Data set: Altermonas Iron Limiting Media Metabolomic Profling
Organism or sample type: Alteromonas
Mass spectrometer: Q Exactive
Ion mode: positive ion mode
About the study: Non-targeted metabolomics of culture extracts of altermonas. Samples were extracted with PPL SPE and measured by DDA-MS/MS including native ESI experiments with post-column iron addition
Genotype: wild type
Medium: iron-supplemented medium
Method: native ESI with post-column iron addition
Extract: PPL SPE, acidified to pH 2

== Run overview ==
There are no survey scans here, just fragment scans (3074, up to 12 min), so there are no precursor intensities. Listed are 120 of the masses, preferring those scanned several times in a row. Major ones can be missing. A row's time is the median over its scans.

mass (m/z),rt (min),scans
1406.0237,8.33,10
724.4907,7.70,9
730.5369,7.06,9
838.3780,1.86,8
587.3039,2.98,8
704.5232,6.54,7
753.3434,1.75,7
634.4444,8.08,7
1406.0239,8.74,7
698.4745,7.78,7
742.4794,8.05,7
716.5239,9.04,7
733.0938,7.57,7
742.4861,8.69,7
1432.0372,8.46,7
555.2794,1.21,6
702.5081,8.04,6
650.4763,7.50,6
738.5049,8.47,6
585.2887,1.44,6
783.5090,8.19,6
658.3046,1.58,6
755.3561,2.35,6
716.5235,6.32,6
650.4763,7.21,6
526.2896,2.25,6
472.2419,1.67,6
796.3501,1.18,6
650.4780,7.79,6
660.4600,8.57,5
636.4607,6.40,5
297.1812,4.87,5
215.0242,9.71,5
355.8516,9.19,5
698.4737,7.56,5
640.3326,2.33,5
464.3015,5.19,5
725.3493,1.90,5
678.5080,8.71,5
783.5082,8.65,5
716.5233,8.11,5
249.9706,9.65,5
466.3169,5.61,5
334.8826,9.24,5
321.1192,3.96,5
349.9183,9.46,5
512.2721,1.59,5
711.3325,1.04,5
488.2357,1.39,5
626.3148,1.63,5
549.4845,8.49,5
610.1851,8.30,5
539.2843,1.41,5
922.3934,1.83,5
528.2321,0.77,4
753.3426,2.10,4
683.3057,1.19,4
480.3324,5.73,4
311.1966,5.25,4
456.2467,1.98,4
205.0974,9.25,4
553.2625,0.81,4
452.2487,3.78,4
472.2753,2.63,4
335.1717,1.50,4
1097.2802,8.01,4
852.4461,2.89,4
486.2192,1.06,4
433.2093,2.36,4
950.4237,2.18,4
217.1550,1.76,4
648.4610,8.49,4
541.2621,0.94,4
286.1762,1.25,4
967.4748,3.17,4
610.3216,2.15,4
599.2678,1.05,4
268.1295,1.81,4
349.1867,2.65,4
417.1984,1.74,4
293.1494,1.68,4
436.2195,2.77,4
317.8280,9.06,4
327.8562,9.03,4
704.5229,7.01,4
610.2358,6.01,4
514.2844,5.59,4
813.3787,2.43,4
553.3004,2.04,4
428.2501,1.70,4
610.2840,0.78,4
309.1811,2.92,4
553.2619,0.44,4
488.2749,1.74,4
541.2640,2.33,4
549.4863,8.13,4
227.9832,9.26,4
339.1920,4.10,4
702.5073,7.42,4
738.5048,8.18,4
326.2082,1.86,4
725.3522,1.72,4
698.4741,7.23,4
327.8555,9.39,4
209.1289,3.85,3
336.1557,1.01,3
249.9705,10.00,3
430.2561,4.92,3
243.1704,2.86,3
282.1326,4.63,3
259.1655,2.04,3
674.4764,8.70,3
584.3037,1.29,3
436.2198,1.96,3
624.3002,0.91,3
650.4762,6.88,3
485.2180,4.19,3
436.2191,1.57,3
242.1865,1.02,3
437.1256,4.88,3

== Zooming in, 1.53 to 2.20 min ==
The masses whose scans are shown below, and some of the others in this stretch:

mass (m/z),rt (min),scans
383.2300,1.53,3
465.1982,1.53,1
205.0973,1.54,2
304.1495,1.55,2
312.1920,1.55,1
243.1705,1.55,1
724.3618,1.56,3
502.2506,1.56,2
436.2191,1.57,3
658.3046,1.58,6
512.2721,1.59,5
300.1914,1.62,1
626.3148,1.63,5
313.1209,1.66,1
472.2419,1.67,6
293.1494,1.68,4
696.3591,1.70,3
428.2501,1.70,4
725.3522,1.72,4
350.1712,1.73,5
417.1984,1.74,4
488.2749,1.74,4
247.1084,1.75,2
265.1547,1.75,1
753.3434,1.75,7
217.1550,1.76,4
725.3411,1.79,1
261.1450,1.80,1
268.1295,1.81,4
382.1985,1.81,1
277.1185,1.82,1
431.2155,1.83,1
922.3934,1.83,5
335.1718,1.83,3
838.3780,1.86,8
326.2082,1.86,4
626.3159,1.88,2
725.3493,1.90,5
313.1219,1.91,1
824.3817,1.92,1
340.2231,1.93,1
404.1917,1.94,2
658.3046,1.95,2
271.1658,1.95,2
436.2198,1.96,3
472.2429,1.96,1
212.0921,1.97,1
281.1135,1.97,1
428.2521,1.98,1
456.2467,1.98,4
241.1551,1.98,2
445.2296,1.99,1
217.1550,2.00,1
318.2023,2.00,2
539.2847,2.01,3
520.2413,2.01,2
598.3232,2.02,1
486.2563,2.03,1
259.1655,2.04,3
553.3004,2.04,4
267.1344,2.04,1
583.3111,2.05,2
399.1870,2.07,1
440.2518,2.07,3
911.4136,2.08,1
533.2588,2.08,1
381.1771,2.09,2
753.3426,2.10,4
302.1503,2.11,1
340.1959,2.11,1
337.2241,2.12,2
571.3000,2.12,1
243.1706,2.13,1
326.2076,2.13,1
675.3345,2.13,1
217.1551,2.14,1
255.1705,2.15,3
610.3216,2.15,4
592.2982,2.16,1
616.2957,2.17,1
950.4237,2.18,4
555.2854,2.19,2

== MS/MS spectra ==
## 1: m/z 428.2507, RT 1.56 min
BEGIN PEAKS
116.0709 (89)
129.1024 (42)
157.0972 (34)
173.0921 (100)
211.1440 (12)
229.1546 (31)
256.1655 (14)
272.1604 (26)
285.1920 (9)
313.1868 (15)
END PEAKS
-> C19H34N5O6+; most likely C19H33N5O6 as [M+H]+. No structure assigned. Likely class: Polypeptides.
Chance of each structure for C19H33N5O6 [M+H]+:
CC(C)C(NC(=O)CN)C(=O)NC(C(=O)NCC(=O)N1CCCC1C(=O)O)C(C)C (in silico), p=0.13
CC(C)C(N)C(=O)NCC(=O)NC(C(=O)NCC(=O)N1CCCC1C(=O)O)C(C)C (in silico), p=0.08
other, p=0.79
Annotated peaks:
116.0709 C5H10NO2+
129.1024 C6H13N2O+
157.0972 C7H13N2O2+
173.0921 C7H13N2O3+
211.1440 C11H19N2O2+
229.1546 C11H21N2O3+
256.1655 C12H22N3O3+
272.1604 C12H22N3O4+
285.1920 C13H25N4O3+
313.1868 C14H25N4O4+

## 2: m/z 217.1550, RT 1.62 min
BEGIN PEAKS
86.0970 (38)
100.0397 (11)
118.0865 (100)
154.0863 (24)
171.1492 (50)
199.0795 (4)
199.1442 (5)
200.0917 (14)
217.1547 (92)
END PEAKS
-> C10H21N2O3+; most likely C10H20N2O3 as [M+H]+. No structure assigned. Likely class: Carboxylic acids and derivatives.
Annotated peaks:
86.0970 C5H12N+
100.0397 C4H6NO2+
118.0865 C5H12NO2+ loss of C5H9NO
154.0863 C8H12NO2+
171.1492 C9H19N2O+ loss of CH2O2
199.1442 C10H19N2O2+ loss of H2O
217.1547 precursor

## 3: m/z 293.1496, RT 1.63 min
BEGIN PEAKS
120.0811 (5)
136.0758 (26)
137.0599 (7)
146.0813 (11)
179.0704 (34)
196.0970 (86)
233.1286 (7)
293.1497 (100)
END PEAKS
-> C15H21N2O4+; most likely C15H20N2O4 as [M+H]+. No structure assigned. Likely class: Carboxylic acids and derivatives.
Annotated peaks:
120.0811 C8H10N+
136.0758 C8H10NO+
137.0599 C8H9O2+
146.0813 C6H12NO3+
179.0704 C10H11O3+
196.0970 C10H14NO3+ loss of C5H7NO
233.1286 C13H17N2O2+ loss of C2H4O2
293.1497 precursor

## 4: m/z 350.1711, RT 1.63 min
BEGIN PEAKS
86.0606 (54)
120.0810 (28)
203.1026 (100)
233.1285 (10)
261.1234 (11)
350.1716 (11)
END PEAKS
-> C17H24N3O5+; most likely C17H23N3O5 as [M+H]+. No structure assigned.
Chance of each structure for C17H23N3O5 [M+H]+:
CC(NC(=O)C1CC(O)CN1C(=O)C(N)Cc1ccccc1)C(=O)O (in silico), p=0.20
other, p=0.80
Annotated peaks:
86.0606 C4H8NO+
120.0810 C8H10N+
203.1026 C8H15N2O4+
233.1285 C13H17N2O2+
261.1234 C14H17N2O3+ loss of C3H7NO2
350.1716 precursor

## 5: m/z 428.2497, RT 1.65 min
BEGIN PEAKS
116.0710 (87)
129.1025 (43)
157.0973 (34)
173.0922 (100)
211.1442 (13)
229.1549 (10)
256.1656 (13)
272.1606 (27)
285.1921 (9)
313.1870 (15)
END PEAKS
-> C19H34N5O6+; most likely C19H33N5O6 as [M+H]+. No structure assigned.
Chance of each structure for C19H33N5O6 [M+H]+:
CC(C)C(NC(=O)CN)C(=O)NC(C(=O)NCC(=O)N1CCCC1C(=O)O)C(C)C (in silico), p=0.13
CC(C)C(N)C(=O)NCC(=O)NC(C(=O)NCC(=O)N1CCCC1C(=O)O)C(C)C (in silico), p=0.08
other, p=0.79
Annotated peaks:
116.0710 C5H10NO2+
129.1025 C6H13N2O+
157.0973 C7H13N2O2+
173.0922 C7H13N2O3+
211.1442 C11H19N2O2+
229.1549 C11H21N2O3+
256.1656 C12H22N3O3+
272.1606 C12H22N3O4+
285.1921 C13H25N4O3+
313.1870 C14H25N4O4+

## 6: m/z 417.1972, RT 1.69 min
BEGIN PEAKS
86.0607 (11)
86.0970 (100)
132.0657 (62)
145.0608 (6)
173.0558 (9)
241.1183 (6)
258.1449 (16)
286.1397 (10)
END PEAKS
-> C17H29N4O8+; most likely C17H28N4O8 as [M+H]+. No structure assigned.
Chance of each structure for C17H28N4O8 [M+H]+:
CCC(C)C(NC(=O)C(CC(=O)O)NC(=O)CN)C(=O)N1CC(O)CC1C(=O)O (in silico), p=0.07
CC(C)CC(NC(=O)CNC(=O)C(N)CC(=O)O)C(=O)N1CC(O)CC1C(=O)O (in silico), p=0.07
CCC(C)C(NC(=O)CNC(=O)C(N)CC(=O)O)C(=O)N1CC(O)CC1C(=O)O (in silico), p=0.04
other, p=0.82
Annotated peaks:
86.0607 C4H8NO+
86.0970 C5H12N+
132.0657 C5H10NO3+
145.0608 C5H9N2O3+
173.0558 C6H9N2O4+
241.1183 C11H17N2O4+
258.1449 C11H20N3O4+
286.1397 C12H20N3O5+

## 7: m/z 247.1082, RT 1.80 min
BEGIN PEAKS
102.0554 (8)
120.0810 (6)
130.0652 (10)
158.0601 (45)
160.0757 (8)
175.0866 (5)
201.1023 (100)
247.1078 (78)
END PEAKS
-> C13H15N2O3+; most likely C13H14N2O3 as [M+H]+. No structure assigned.
Annotated peaks:
102.0554 C4H8NO2+
120.0810 C8H10N+
130.0652 C9H8N+
158.0601 C10H8NO+ loss of C3H7NO2
160.0757 C10H10NO+ loss of C3H5NO2
175.0866 C10H11N2O+ loss of C3H4O2
201.1023 C12H13N2O+ loss of CH2O2
247.1078 precursor

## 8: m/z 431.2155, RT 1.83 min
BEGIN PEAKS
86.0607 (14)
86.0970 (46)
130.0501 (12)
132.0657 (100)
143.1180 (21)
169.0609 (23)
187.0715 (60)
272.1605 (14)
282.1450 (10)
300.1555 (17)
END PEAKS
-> C18H31N4O8+; most likely C18H30N4O8 as [M+H]+. No structure assigned.
Annotated peaks:
86.0607 C4H8NO+
86.0970 C5H12N+
130.0501 C5H8NO3+
132.0657 C5H10NO3+
143.1180 C7H15N2O+
169.0609 C7H9N2O3+
187.0715 C7H11N2O4+
272.1605 C12H22N3O4+
282.1450 C13H20N3O4+
300.1555 C13H22N3O5+

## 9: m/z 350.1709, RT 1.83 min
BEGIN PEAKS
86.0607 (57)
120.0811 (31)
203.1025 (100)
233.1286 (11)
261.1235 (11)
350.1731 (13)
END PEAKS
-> C17H24N3O5+; most likely C17H23N3O5 as [M+H]+. No structure assigned.
Chance of each structure for C17H23N3O5 [M+H]+:
CC(NC(=O)C1CC(O)CN1C(=O)C(N)Cc1ccccc1)C(=O)O (in silico), p=0.20
other, p=0.80
Annotated peaks:
86.0607 C4H8NO+
120.0811 C8H10N+
203.1025 C8H15N2O4+
233.1286 C13H17N2O2+
261.1235 C14H17N2O3+ loss of C3H7NO2
350.1731 precursor

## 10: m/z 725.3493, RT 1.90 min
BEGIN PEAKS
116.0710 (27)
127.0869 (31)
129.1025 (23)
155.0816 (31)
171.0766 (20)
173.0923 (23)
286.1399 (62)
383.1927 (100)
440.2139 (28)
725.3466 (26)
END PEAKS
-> Low-mass fragments fit 173.0923 C7H13N2O3+, 171.0766 C7H11N2O3+, 155.0816 C7H11N2O2+, 129.1025 C6H13N2O+, 127.0869 C6H11N2O+, 116.0710 C5H10NO2+.

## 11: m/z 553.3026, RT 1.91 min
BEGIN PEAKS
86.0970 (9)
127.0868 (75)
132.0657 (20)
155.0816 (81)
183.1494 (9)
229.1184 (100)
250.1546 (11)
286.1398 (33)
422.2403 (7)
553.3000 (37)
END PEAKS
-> Candidate ion formulas, none certain: C30H41N4O6+, score 0.25. Low-mass fragments fit 155.0816 C7H11N2O2+, 132.0657 C5H10NO3+, 127.0868 C6H11N2O+, 86.0970 C5H12N+.

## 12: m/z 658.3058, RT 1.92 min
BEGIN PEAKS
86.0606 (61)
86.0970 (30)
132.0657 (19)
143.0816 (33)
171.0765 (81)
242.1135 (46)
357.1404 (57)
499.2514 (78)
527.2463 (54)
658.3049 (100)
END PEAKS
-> C27H44N7O12+; most likely C27H43N7O12 as [M+H]+. No structure assigned.
Annotated peaks:
86.0606 C4H8NO+
86.0970 C5H12N+
132.0657 C5H10NO3+
143.0816 C6H11N2O2+
171.0765 C7H11N2O3+
242.1135 C10H16N3O4+
527.2463 C22H35N6O9+
658.3049 precursor

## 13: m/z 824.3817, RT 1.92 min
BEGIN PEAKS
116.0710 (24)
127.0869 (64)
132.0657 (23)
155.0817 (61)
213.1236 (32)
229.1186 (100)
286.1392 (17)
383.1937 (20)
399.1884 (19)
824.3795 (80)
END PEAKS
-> Low-mass fragments fit 155.0817 C7H11N2O2+, 132.0657 C5H10NO3+, 127.0869 C6H11N2O+, 116.0710 C5H10NO2+.

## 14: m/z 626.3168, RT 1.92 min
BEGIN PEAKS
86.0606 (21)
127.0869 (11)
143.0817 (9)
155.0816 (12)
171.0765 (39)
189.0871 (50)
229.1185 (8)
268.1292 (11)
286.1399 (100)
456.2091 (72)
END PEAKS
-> C27H44N7O10+; most likely C27H43N7O10 as [M+H]+. No structure assigned.
Annotated peaks:
86.0606 C4H8NO+
127.0869 C6H11N2O+
143.0817 C6H11N2O2+
155.0816 C7H11N2O2+
171.0765 C7H11N2O3+
189.0871 C7H13N2O4+
229.1185 C10H17N2O4+
268.1292 C12H18N3O4+
286.1399 C12H20N3O5+
456.2091 C19H30N5O8+

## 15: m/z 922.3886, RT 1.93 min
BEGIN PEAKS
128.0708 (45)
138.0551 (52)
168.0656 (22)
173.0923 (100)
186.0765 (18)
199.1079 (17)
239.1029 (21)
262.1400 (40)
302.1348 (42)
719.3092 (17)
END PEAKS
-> Formula C37H59N7O20, ion [M+H]+. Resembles (NAG)(anNAM)-AemA (CC(=O)NC1C(OC2C3COC(O3)C(NC(C)=O)C2OC(C)C(=O)NC(C)C(=O)NC(CCC(=O)NC(CCCC(N)C(=O)O)C(=O)NC(C)C(=O)O)C(=O)O)OC(CO)C(O)C1O) but not peak for peak; possibly an isomer.
Annotated peaks:
128.0708 C6H10NO2+
138.0551 C7H8NO2+
168.0656 C8H10NO3+
173.0923 C7H13N2O3+
186.0765 C8H12NO4+
199.1079 C9H15N2O3+
239.1029 C11H15N2O4+
262.1400 C10H20N3O5+
302.1348 C12H20N3O6+

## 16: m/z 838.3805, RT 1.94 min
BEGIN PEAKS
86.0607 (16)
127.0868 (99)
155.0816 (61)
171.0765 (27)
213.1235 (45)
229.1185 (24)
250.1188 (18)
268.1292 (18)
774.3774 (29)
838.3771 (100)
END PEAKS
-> Low-mass fragments fit 171.0765 C7H11N2O3+, 155.0816 C7H11N2O2+, 127.0868 C6H11N2O+, 86.0607 C4H8NO+.

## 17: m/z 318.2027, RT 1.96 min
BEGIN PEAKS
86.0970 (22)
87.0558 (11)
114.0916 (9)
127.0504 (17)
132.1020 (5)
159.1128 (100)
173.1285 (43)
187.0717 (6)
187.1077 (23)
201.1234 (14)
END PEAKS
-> C14H28N3O5+; most likely C14H27N3O5 as [M+H]+. No structure assigned.
Chance of each structure for C14H27N3O5 [M+H]+:
Ser-Val-Leu, CC(C)CC(NC(=O)C(NC(=O)C(N)CO)C(C)C)C(=O)O, p=0.25
Ser-Val-Ile, CCC(C)C(NC(=O)C(NC(=O)C(N)CO)C(C)C)C(=O)O, p=0.12
other, p=0.63
Annotated peaks:
86.0970 C5H12N+
87.0558 C3H7N2O+
114.0916 C6H12NO+
127.0504 C5H7N2O2+
132.1020 C6H14NO2+
159.1128 C7H15N2O2+
173.1285 C8H17N2O2+
187.0717 C7H11N2O4+
187.1077 C8H15N2O3+
201.1234 C9H17N2O3+

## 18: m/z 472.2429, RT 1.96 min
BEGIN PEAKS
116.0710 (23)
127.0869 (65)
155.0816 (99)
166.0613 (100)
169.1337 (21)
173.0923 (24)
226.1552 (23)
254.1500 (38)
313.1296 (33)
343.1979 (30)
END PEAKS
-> C20H34N5O8+; most likely C20H33N5O8 as [M+H]+. No structure assigned. This scan alone may not settle the call.
Annotated peaks:
116.0710 C5H10NO2+
127.0869 C6H11N2O+
155.0816 C7H11N2O2+
166.0613 C7H8N3O2+
169.1337 C9H17N2O+
173.0923 C7H13N2O3+
226.1552 C11H20N3O2+
254.1500 C12H20N3O3+
313.1296 C15H21O7+
343.1979 C15H27N4O5+

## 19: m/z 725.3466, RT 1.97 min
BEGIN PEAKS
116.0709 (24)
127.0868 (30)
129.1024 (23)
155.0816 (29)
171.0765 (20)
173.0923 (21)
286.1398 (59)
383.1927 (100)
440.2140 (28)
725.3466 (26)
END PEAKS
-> Ion formula probably C31H49N8O12+. This ion alone may not settle the call.
Annotated peaks:
116.0709 C5H10NO2+
127.0868 C6H11N2O+
129.1024 C6H13N2O+
155.0816 C7H11N2O2+
171.0765 C7H11N2O3+
173.0923 C7H13N2O3+
286.1398 C12H20N3O5+
725.3466 precursor

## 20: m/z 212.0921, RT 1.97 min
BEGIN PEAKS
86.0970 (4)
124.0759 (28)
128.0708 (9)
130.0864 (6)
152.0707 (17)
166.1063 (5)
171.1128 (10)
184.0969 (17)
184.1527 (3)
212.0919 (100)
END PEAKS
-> The ion is C10H14NO4+.
Annotated peaks:
124.0759 C7H10NO+ loss of C3H4O3
128.0708 C6H10NO2+ loss of C4H4O2
130.0864 C6H12NO2+ loss of C4H2O2
152.0707 C8H10NO2+ loss of C2H4O2
184.0969 C9H14NO3+ loss of CO
212.0919 precursor

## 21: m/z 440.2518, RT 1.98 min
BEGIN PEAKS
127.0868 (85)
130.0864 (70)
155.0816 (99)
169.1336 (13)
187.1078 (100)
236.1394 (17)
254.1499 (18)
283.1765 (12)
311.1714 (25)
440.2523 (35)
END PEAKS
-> C20H34N5O6+; most likely C20H33N5O6 as [M+H]+. No structure assigned. Likely class: Polypeptides. This scan alone may not settle the call.
Chance of each structure for C20H33N5O6 [M+H]+:
CC(C)CC(NC(=O)C1CCCN1C(=O)CN)C(=O)NCC(=O)N1CCCC1C(=O)O, p=0.45
CCC(C)C(NC(=O)C1CCCN1C(=O)CN)C(=O)NCC(=O)N1CCCC1C(=O)O, p=0.11
other, p=0.44
Annotated peaks:
127.0868 C6H11N2O+
130.0864 C6H12NO2+
155.0816 C7H11N2O2+
169.1336 C9H17N2O+
187.1078 C8H15N2O3+
236.1394 C12H18N3O2+
254.1499 C12H20N3O3+
283.1765 C13H23N4O3+
311.1714 C14H23N4O4+
440.2523 precursor

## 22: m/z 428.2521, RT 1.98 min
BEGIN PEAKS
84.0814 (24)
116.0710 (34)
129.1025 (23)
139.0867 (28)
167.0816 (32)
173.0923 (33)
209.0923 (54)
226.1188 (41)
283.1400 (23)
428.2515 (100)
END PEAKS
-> C19H34N5O6+; most likely C19H33N5O6 as [M+H]+. No structure assigned. This scan alone may not settle the call.
Chance of each structure for C19H33N5O6 [M+H]+:
CC(C)C(NC(=O)CN)C(=O)NC(C(=O)NCC(=O)N1CCCC1C(=O)O)C(C)C (in silico), p=0.08
CC(C)C(N)C(=O)NCC(=O)NC(C(=O)NCC(=O)N1CCCC1C(=O)O)C(C)C (in silico), p=0.05
other, p=0.87
Annotated peaks:
84.0814 C5H10N+
116.0710 C5H10NO2+
129.1025 C6H13N2O+
139.0867 C7H11N2O+
167.0816 C8H11N2O2+
173.0923 C7H13N2O3+
209.0923 C10H13N2O3+
226.1188 C10H16N3O3+
283.1400 C12H19N4O4+
428.2515 precursor

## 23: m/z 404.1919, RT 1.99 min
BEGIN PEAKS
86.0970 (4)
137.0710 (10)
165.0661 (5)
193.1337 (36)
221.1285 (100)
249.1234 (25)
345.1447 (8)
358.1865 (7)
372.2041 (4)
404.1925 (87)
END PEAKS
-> C19H26N5O5+; most likely C19H25N5O5 as [M+H]+. No structure assigned.
Annotated peaks:
86.0970 C5H12N+
137.0710 C7H9N2O+
165.0661 C8H9N2O2+
193.1337 C11H17N2O+
221.1285 C12H17N2O2+
249.1234 C13H17N2O3+
345.1447 C18H21N2O5+ loss of CH5N3
358.1865 C18H24N5O3+ loss of CH2O2
404.1925 precursor

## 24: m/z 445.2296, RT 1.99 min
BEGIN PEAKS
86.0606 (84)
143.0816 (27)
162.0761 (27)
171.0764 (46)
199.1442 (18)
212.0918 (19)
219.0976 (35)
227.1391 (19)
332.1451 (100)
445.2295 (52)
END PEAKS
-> C19H33N4O8+; most likely C19H32N4O8 as [M+H]+. No structure assigned.
Annotated peaks:
86.0606 C4H8NO+
143.0816 C6H11N2O2+
162.0761 C6H12NO4+
171.0764 C7H11N2O3+
199.1442 C10H19N2O2+
212.0918 C10H14NO4+
219.0976 C8H15N2O5+
227.1391 C11H19N2O3+
332.1451 C13H22N3O7+
445.2295 precursor

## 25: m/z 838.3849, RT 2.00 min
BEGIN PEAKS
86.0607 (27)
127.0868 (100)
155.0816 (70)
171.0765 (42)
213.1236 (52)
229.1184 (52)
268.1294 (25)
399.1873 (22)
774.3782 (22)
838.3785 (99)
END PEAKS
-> Low-mass fragments fit 171.0765 C7H11N2O3+, 155.0816 C7H11N2O2+, 127.0868 C6H11N2O+, 86.0607 C4H8NO+.

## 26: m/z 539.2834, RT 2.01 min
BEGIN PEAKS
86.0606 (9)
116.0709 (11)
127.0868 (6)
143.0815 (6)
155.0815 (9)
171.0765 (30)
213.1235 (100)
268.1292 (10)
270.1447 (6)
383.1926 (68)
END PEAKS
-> C24H39N6O8+; most likely C24H38N6O8 as [M+H]+. No structure assigned. This scan alone may not settle the call.
Chance of each structure for C24H38N6O8 [M+H]+:
CC(C)C(N)C(=O)NCC(=O)N1CCCC1C(=O)N1CC(O)CC1C(=O)NCC(=O)N1CCCC1C(=O)O (in silico), p=0.12
other, p=0.88
Annotated peaks:
86.0606 C4H8NO+
116.0709 C5H10NO2+
127.0868 C6H11N2O+
143.0815 C6H11N2O2+
155.0815 C7H11N2O2+
171.0765 C7H11N2O3+
213.1235 C10H17N2O3+
268.1292 C12H18N3O4+
270.1447 C12H20N3O4+
383.1926 C17H27N4O6+

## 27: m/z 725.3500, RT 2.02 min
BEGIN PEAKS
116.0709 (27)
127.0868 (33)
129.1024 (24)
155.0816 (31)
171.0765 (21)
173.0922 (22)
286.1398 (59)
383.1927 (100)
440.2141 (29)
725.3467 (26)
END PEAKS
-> Low-mass fragments fit 173.0922 C7H13N2O3+, 171.0765 C7H11N2O3+, 155.0816 C7H11N2O2+, 129.1024 C6H13N2O+, 127.0868 C6H11N2O+, 116.0709 C5H10NO2+.

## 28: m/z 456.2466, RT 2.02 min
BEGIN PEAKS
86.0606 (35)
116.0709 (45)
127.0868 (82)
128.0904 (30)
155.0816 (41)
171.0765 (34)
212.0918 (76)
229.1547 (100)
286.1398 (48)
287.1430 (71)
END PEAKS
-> C20H34N5O7+; most likely C20H33N5O7 as [M+H]+. No structure assigned. This scan alone may not settle the call.
Annotated peaks:
86.0606 C4H8NO+
116.0709 C5H10NO2+
127.0868 C6H11N2O+
155.0816 C7H11N2O2+
171.0765 C7H11N2O3+
212.0918 C10H14NO4+
229.1547 C11H21N2O3+
286.1398 C12H20N3O5+

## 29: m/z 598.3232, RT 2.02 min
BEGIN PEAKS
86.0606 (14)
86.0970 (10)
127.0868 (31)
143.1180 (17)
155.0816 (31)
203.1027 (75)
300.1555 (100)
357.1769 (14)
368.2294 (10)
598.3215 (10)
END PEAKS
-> C26H44N7O9+; most likely C26H43N7O9 as [M+H]+. No structure assigned. This scan alone may not settle the call.
Annotated peaks:
86.0606 C4H8NO+
86.0970 C5H12N+
127.0868 C6H11N2O+
143.1180 C7H15N2O+
155.0816 C7H11N2O2+
203.1027 C8H15N2O4+
300.1555 C13H22N3O5+
357.1769 C15H25N4O6+
598.3215 precursor

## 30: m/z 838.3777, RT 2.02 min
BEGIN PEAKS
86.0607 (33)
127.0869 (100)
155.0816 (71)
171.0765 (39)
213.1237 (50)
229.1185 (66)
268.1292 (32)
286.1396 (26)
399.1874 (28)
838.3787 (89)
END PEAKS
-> Low-mass fragments fit 171.0765 C7H11N2O3+, 155.0816 C7H11N2O2+, 127.0869 C6H11N2O+, 86.0607 C4H8NO+.

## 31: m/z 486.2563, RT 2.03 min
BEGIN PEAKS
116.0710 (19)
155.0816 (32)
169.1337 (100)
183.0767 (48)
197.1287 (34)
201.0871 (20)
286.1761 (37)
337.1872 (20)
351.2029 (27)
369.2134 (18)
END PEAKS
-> C21H36N5O8+; most likely C21H35N5O8 as [M+H]+. No structure assigned.
Annotated peaks:
116.0710 C5H10NO2+
155.0816 C7H11N2O2+
169.1337 C9H17N2O+
183.0767 C8H11N2O3+
197.1287 C10H17N2O2+
201.0871 C8H13N2O4+
286.1761 C13H24N3O4+
369.2134 C17H29N4O5+

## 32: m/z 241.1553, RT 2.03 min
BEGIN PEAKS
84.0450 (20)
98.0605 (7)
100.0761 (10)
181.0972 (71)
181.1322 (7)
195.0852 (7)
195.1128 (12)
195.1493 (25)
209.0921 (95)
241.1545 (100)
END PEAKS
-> Ion formula probably C12H21N2O3+.
Annotated peaks:
84.0450 C4H6NO+
98.0605 C5H8NO+
100.0761 C5H10NO+
181.0972 C9H13N2O2+ loss of C3H8O
195.1128 C10H15N2O2+ loss of C2H6O
195.1493 C11H19N2O+ loss of CH2O2
241.1545 precursor

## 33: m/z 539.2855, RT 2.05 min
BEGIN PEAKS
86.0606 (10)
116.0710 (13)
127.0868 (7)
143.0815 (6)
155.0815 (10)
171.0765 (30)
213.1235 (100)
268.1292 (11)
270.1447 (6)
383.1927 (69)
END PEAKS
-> Low-mass fragments fit 171.0765 C7H11N2O3+, 155.0815 C7H11N2O2+, 143.0815 C6H11N2O2+, 127.0868 C6H11N2O+, 116.0710 C5H10NO2+, 86.0606 C4H8NO+.

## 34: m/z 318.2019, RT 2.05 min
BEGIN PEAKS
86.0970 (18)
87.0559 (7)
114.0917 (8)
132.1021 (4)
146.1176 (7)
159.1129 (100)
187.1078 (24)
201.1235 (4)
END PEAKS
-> C14H28N3O5+; most likely C14H27N3O5 as [M+H]+. No structure assigned. Likely class: Carboxylic acids and derivatives.
Chance of each structure for C14H27N3O5 [M+H]+:
Ser-Val-Leu, CC(C)CC(NC(=O)C(NC(=O)C(N)CO)C(C)C)C(=O)O, p=0.25
Ser-Val-Ile, CCC(C)C(NC(=O)C(NC(=O)C(N)CO)C(C)C)C(=O)O, p=0.12
other, p=0.63
Annotated peaks:
86.0970 C5H12N+
87.0559 C3H7N2O+
114.0917 C6H12NO+
132.1021 C6H14NO2+
146.1176 C7H16NO2+
159.1129 C7H15N2O2+
187.1078 C8H15N2O3+
201.1235 C9H17N2O3+

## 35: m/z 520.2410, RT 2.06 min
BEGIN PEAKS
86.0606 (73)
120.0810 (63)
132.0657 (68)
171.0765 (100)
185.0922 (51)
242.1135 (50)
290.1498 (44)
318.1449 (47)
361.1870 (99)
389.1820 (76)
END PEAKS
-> C24H34N5O8+; most likely C24H33N5O8 as [M+H]+. No structure assigned.
Chance of each structure for C24H33N5O8 [M+H]+:
CC(N)C(=O)N1CC(O)CC1C(=O)NCC(=O)NC(Cc1ccccc1)C(=O)N1CC(O)CC1C(=O)O (in silico), p=0.17
other, p=0.83
Annotated peaks:
86.0606 C4H8NO+
120.0810 C8H10N+
132.0657 C5H10NO3+
171.0765 C7H11N2O3+
185.0922 C8H13N2O3+
242.1135 C10H16N3O4+
290.1498 C15H20N3O3+
318.1449 C16H20N3O4+
389.1820 C19H25N4O5+

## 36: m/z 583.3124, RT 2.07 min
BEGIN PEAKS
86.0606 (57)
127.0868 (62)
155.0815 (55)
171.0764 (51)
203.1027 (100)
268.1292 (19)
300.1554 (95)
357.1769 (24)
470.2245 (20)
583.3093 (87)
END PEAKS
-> Candidate ion formulas, none certain: C31H43N4O7+, score 0.17. Low-mass fragments fit 171.0764 C7H11N2O3+, 155.0815 C7H11N2O2+, 127.0868 C6H11N2O+, 86.0606 C4H8NO+.

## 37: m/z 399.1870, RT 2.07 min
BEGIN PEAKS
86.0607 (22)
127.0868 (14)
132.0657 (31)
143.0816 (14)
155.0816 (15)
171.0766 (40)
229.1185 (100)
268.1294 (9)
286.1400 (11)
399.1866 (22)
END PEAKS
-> C17H27N4O7+; most likely C17H26N4O7 as [M+H]+. No structure assigned.
Annotated peaks:
86.0607 C4H8NO+
127.0868 C6H11N2O+
132.0657 C5H10NO3+
143.0816 C6H11N2O2+
155.0816 C7H11N2O2+
171.0766 C7H11N2O3+
229.1185 C10H17N2O4+
268.1294 C12H18N3O4+
286.1400 C12H20N3O5+
399.1866 precursor

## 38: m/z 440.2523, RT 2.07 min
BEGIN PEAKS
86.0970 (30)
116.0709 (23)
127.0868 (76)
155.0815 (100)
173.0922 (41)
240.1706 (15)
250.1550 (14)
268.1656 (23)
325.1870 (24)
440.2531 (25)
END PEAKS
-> Tentatively CC(C)CC(NC(=O)C1CCCN1C(=O)CN)C(=O)NCC(=O)N1CCCC1C(=O)O or a related isomer (C20H33N5O6, [M+H]+).
Annotated peaks:
86.0970 C5H12N+
116.0709 C5H10NO2+
127.0868 C6H11N2O+
155.0815 C7H11N2O2+
173.0922 C7H13N2O3+
240.1706 C12H22N3O2+
250.1550 C13H20N3O2+
268.1656 C13H22N3O3+
325.1870 C15H25N4O4+
440.2531 precursor

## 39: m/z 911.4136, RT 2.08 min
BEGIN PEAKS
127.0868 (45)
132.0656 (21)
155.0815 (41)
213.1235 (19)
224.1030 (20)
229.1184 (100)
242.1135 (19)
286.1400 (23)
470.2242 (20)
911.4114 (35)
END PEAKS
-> Low-mass fragments fit 155.0815 C7H11N2O2+, 132.0656 C5H10NO3+, 127.0868 C6H11N2O+.

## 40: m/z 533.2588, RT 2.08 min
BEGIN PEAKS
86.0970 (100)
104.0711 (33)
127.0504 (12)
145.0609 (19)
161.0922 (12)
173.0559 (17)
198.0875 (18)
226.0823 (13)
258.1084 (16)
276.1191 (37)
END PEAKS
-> Low-mass fragments fit 173.0559 C6H9N2O4+, 161.0922 C6H13N2O3+, 145.0609 C5H9N2O3+, 127.0504 C5H7N2O2+, 104.0711 C4H10NO2+, 86.0970 C5H12N+. Often a marker: 86.0970 (leucine or isoleucine immonium); isomers are possible.

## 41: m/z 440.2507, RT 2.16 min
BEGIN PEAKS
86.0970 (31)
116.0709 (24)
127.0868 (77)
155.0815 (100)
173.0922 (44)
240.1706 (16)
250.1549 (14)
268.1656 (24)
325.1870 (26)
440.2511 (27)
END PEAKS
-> Tentatively CC(C)CC(NC(=O)C1CCCN1C(=O)CN)C(=O)NCC(=O)N1CCCC1C(=O)O or a related isomer (C20H33N5O6, [M+H]+).
Annotated peaks:
86.0970 C5H12N+
116.0709 C5H10NO2+
127.0868 C6H11N2O+
155.0815 C7H11N2O2+
173.0922 C7H13N2O3+
240.1706 C12H22N3O2+
250.1549 C13H20N3O2+
268.1656 C13H22N3O3+
325.1870 C15H25N4O4+
440.2511 precursor

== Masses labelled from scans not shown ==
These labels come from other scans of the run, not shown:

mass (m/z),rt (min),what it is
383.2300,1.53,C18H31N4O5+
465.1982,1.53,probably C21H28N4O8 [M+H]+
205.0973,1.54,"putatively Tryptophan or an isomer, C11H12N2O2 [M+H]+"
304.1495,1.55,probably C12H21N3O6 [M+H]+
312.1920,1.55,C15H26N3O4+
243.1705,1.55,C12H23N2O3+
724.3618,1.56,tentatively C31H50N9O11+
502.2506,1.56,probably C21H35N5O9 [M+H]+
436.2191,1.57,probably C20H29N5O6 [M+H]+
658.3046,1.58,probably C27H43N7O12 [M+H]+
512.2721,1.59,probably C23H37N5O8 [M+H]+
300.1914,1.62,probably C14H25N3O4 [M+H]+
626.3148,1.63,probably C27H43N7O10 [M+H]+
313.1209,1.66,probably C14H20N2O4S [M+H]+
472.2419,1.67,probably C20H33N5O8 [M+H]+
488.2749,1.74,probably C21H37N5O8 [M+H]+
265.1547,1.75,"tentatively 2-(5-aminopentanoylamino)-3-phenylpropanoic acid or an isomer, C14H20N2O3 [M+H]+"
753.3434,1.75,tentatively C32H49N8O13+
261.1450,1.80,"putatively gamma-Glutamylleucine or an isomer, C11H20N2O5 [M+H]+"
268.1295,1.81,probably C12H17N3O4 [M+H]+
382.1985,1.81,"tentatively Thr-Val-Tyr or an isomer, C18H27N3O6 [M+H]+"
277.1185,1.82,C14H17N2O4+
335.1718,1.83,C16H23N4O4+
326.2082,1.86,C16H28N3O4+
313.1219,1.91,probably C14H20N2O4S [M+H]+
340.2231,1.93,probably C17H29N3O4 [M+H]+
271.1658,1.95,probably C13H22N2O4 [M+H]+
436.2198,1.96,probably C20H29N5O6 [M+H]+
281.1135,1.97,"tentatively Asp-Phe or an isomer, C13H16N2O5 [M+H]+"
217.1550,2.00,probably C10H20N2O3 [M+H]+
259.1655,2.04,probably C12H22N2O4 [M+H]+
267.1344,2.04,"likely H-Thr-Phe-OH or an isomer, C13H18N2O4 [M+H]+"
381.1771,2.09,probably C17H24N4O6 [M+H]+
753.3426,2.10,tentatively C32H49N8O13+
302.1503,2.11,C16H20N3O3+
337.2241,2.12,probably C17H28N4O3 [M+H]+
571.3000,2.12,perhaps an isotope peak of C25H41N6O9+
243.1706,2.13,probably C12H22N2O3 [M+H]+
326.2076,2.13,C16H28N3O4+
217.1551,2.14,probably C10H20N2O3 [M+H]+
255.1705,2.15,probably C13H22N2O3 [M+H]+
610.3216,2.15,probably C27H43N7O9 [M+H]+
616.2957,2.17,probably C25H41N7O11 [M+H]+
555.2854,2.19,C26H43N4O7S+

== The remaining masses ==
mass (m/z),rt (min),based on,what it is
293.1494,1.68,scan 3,probably C15H20N2O4 [M+H]+
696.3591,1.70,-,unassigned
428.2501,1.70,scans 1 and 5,probably C19H33N5O6 [M+H]+
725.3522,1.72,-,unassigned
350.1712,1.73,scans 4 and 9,probably C17H23N3O5 [M+H]+
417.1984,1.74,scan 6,probably C17H28N4O8 [M+H]+
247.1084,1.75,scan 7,probably C13H14N2O3 [M+H]+
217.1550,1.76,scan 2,probably C10H20N2O3 [M+H]+
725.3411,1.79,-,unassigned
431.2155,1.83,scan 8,probably C18H30N4O8 [M+H]+
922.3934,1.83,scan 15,"tentatively (NAG)(anNAM)-AemA or an isomer, C37H59N7O20 [M+H]+"
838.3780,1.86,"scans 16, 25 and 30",unassigned
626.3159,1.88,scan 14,probably C27H43N7O10 [M+H]+
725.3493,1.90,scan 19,tentatively C31H49N8O12+
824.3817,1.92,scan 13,unassigned
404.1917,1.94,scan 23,probably C19H25N5O5 [M+H]+
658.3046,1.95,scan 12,probably C27H43N7O12 [M+H]+
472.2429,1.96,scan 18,probably C20H33N5O8 [M+H]+
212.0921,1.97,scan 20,C10H14NO4+
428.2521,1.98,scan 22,probably C19H33N5O6 [M+H]+
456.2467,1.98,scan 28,probably C20H33N5O7 [M+H]+
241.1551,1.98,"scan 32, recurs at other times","tentatively C12H21N2O3+ (perhaps background, or a peak's tail)"
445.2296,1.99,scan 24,probably C19H32N4O8 [M+H]+
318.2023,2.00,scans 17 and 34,probably C14H27N3O5 [M+H]+
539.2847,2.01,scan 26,probably C24H38N6O8 [M+H]+
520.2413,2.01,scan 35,probably C24H33N5O8 [M+H]+
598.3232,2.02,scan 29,probably C26H43N7O9 [M+H]+
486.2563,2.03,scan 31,probably C21H35N5O8 [M+H]+
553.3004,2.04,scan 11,unassigned
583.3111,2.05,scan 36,unassigned
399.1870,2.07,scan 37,probably C17H26N4O7 [M+H]+
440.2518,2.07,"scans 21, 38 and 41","tentatively CC(C)CC(NC(=O)C1CCCN1C(=O)CN)C(=O)NCC(=O)N1CCCC1C(=O)O or an isomer, C20H33N5O6 [M+H]+"
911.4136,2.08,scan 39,unassigned
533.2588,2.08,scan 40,unassigned
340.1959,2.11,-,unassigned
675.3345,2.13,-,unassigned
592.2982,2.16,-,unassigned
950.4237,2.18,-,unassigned